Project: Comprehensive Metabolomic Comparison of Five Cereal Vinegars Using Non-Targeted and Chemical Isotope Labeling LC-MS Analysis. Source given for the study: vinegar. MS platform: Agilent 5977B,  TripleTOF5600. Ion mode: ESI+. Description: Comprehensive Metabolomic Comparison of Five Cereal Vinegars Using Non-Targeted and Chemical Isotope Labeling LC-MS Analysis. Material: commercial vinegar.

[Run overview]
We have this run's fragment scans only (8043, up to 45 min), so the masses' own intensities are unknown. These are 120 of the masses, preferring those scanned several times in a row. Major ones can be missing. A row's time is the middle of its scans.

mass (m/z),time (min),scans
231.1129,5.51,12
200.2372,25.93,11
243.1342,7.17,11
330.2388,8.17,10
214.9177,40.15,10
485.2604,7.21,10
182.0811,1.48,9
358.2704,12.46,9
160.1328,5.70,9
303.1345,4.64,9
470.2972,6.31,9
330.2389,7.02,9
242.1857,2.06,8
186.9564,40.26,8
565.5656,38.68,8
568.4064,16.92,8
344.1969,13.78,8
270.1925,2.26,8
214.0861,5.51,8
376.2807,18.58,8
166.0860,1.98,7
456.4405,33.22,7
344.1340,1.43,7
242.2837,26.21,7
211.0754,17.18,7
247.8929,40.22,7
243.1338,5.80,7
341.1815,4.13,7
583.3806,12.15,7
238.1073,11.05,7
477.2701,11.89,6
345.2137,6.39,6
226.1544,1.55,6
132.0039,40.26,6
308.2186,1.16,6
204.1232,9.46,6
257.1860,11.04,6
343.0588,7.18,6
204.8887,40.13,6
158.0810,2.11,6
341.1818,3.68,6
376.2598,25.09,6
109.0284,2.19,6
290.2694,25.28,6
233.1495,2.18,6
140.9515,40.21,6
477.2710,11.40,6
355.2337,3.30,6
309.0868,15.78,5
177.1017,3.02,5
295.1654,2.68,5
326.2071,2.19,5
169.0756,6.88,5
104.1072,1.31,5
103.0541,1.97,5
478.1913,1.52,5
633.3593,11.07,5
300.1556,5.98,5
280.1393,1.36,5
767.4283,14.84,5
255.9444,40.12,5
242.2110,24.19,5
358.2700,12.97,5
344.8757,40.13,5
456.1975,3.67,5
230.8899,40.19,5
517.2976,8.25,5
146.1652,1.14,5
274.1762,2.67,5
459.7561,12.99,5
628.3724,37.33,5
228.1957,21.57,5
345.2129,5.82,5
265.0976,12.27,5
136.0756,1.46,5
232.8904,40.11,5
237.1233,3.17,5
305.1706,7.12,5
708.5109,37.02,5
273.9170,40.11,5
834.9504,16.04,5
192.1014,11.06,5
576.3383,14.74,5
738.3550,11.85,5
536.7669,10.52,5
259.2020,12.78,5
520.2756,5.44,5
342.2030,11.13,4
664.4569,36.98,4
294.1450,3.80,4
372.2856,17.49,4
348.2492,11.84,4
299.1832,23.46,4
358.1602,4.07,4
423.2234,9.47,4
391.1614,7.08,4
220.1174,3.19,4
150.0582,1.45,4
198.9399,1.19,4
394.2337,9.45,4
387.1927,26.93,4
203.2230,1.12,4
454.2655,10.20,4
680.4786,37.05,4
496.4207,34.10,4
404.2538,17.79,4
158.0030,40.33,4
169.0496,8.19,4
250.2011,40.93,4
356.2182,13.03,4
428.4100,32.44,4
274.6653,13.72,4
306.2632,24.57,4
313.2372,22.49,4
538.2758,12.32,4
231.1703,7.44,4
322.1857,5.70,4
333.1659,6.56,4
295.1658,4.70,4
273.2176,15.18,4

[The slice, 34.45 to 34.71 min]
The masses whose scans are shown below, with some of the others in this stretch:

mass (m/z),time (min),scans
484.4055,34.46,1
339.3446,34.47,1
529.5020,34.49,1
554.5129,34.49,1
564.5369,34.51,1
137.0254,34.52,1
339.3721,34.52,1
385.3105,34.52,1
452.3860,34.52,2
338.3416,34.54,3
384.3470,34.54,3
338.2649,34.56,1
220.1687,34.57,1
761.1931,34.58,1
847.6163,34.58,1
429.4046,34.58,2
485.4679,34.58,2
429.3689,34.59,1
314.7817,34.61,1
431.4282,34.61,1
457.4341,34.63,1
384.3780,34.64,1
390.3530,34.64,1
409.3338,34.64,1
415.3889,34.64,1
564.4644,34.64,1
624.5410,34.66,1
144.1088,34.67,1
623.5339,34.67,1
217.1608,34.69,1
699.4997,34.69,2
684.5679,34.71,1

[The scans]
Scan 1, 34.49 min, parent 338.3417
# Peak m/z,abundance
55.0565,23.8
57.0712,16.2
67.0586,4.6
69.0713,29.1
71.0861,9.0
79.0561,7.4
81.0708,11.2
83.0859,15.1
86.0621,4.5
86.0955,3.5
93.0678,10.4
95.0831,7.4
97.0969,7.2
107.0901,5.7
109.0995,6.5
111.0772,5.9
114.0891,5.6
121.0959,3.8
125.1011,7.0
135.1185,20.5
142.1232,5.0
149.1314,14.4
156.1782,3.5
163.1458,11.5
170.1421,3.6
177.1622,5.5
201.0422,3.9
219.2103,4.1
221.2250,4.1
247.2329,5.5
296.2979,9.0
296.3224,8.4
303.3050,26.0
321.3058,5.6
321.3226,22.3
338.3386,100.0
Precursor loses H2O + NH3 to 303.3050. Small ions: 142.1232 C8H16NO+, 83.0859 C6H11+, 81.0708 C6H9+, 71.0861 C5H11+.

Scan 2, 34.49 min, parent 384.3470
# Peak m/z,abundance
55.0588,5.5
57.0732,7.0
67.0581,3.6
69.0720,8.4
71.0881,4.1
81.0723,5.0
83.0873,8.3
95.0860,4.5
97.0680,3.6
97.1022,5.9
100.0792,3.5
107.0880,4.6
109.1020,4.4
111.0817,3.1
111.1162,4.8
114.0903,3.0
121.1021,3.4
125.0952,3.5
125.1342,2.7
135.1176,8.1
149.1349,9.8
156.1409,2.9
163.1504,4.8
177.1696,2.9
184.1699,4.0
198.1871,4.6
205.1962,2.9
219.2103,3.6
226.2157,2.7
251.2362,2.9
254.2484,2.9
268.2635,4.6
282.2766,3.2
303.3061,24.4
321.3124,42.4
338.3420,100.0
Precursor loses CH2O2 to 338.3420. Ion C23H46NO3+, likely [M+H]+ of C23H45NO3; structure open. This scan alone may not settle the call. (p = 0.89)

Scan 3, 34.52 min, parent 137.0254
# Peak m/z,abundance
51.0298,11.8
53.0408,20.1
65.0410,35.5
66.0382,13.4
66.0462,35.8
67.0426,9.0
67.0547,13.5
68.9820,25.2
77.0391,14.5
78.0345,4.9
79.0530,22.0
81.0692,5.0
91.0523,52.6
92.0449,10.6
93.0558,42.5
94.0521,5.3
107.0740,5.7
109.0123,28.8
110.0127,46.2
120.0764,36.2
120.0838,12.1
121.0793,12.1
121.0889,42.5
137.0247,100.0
Small ions: 77.0391 C6H5+.

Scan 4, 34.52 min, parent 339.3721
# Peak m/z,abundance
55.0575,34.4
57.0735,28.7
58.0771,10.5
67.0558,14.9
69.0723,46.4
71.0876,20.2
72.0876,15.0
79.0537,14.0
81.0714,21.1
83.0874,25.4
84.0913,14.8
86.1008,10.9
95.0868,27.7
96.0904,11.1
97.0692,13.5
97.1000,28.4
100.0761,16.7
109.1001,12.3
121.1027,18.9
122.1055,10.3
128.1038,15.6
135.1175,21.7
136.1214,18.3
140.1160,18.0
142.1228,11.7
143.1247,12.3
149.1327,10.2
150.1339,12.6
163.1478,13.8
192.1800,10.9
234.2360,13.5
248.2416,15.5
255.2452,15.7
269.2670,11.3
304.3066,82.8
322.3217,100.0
Small ions: 135.1175 C10H15+, 100.0761 C5H10NO+, 79.0537 C6H7+.

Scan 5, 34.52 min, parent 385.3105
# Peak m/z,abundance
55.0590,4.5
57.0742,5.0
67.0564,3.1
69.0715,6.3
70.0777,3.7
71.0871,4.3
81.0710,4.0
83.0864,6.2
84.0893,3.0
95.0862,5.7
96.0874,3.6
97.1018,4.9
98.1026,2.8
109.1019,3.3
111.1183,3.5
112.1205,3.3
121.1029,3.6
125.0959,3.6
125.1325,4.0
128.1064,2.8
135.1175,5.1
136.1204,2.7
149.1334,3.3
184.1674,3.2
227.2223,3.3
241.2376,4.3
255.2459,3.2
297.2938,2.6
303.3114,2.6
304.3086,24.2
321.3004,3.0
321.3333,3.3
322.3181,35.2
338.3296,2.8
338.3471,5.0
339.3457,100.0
Small ions: 135.1175 C10H15+, 95.0862 C7H11+, 83.0864 C6H11+.

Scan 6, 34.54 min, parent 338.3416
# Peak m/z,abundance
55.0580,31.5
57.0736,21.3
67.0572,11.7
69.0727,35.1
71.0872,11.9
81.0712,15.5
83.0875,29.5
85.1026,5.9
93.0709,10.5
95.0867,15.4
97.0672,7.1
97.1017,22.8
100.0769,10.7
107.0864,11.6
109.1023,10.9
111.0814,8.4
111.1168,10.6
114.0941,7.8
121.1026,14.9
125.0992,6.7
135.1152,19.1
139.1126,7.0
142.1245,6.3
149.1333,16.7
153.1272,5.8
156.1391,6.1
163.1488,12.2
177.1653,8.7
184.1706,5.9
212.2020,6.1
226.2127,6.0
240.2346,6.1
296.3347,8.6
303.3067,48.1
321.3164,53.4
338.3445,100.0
Precursor loses NH3 to 321.3164, H2O + NH3 to 303.3067. Assigned ions: 321.3164 C22H41O+, 303.3067 C22H39+, 163.1488 C12H19+, 149.1333 C11H17+, 107.0864 C8H11+, 97.1017 C7H13+. A weak lead: FA 22:1 amide, C22H43NO, [M+H]+.

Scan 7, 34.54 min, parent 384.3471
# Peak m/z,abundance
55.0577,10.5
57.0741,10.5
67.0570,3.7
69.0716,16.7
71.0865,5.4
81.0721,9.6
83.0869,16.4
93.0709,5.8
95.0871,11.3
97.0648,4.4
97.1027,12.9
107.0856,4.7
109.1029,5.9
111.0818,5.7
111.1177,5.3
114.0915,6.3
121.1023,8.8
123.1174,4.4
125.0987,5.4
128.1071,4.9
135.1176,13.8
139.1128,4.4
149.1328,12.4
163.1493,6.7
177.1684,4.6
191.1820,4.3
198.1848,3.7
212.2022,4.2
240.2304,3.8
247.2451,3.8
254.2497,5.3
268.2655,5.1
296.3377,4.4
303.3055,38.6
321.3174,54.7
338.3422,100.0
Assigned product ions: 338.3422 C22H44NO+, 321.3174 C22H41O+, 303.3055 C22H39+. Ion C23H46NO3+, likely [M+H]+ of C23H45NO3; structure open. (p = 0.92)

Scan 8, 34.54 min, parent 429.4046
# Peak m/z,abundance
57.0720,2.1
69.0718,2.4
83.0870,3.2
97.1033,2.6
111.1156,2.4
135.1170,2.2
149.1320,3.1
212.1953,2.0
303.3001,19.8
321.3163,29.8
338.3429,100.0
Assigned product ions: 338.3429 C22H44NO+, 321.3163 C22H41O+, 303.3001 C17H39N2O2+. Ion formula C25H53N2O3+; adduct and structure open. (p = 0.97)

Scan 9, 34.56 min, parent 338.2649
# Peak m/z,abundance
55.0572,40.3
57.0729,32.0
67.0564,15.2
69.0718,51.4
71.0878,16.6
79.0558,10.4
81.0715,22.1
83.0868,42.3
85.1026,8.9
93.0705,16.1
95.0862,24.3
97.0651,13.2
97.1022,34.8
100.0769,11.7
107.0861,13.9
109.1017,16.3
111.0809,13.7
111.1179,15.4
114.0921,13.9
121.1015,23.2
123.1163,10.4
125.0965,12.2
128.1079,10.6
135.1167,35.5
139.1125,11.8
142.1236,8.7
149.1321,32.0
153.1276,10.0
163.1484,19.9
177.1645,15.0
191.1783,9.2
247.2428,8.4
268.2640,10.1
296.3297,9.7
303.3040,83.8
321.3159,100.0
Small ions: 135.1167 C10H15+, 121.1015 C9H13+, 109.1017 C8H13+, 97.1022 C7H13+, 95.0862 C7H11+.

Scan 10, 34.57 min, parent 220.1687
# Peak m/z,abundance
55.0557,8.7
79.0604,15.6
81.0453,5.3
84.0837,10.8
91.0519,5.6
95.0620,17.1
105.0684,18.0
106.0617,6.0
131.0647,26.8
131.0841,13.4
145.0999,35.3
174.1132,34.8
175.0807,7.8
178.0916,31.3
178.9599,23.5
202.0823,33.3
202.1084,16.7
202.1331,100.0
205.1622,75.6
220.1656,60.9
No annotation.

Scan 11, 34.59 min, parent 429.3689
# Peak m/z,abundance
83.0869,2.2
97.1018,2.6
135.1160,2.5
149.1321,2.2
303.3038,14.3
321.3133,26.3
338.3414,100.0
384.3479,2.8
Candidate ion formulas, none certain: C24H49N2O4+ 0.42.

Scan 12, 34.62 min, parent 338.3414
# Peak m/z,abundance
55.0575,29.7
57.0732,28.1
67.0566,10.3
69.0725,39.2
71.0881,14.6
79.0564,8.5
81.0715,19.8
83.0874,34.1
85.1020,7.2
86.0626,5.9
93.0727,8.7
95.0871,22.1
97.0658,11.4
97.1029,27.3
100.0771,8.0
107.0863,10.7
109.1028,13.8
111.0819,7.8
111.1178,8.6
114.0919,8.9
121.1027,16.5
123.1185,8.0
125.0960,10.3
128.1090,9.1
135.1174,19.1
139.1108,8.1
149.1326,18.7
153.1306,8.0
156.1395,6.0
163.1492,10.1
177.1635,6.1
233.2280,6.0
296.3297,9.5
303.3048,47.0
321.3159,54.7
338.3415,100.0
Precursor loses NH3 to 321.3159, H2O + NH3 to 303.3048. Ion formula C22H44NO+; adduct and structure open. This scan alone may not settle the call.

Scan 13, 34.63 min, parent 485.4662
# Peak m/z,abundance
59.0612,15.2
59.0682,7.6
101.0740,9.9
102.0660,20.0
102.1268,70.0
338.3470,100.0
Small ions: 102.0660 C3H8N3O+, 59.0612 C2H7N2+.

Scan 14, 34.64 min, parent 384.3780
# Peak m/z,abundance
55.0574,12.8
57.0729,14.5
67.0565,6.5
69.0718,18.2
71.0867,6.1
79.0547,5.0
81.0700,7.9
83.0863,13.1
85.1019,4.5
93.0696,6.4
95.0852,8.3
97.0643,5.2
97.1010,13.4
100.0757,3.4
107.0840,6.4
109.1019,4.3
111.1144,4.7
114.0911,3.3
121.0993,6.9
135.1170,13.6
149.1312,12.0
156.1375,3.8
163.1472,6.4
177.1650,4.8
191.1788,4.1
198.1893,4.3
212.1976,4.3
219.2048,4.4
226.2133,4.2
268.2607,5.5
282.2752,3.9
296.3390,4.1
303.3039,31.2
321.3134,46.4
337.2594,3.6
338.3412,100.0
Small ions: 135.1170 C10H15+, 97.1010 C7H13+, 95.0852 C7H11+, 83.0863 C6H11+, 81.0700 C6H9+.

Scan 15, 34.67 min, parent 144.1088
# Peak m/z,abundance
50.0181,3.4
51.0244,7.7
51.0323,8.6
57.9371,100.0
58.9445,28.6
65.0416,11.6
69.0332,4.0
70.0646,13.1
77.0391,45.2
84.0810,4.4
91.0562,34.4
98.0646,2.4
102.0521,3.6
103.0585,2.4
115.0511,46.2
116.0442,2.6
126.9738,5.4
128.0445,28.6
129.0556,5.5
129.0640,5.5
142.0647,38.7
Unknown.

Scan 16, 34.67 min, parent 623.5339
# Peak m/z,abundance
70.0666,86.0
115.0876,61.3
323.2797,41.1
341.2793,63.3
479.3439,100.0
Ion formula probably C37H71N2O5+. This scan alone may not settle the call.

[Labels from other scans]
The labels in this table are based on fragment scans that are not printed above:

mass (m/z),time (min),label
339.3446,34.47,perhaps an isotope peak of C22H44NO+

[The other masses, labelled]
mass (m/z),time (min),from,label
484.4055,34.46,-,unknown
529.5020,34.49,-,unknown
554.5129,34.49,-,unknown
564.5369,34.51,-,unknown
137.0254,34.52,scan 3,unknown
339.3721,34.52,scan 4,unknown
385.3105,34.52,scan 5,unknown
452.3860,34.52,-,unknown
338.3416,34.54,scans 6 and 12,"tentatively FA 22:1 amide, C22H43NO [M+H]+, usually a lab contaminant"
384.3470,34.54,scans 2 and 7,probably C23H45NO3 [M+H]+
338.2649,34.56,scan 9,unknown
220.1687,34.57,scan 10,unknown
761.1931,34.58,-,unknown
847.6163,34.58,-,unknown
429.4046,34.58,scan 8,C25H53N2O3+
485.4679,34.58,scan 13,unknown
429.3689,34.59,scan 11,unknown
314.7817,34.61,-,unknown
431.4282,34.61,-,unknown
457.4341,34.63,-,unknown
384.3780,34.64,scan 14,unknown
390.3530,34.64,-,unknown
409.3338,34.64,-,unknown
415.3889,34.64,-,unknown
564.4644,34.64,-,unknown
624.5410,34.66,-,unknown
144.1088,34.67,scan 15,unknown
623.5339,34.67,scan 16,tentatively C37H71N2O5+
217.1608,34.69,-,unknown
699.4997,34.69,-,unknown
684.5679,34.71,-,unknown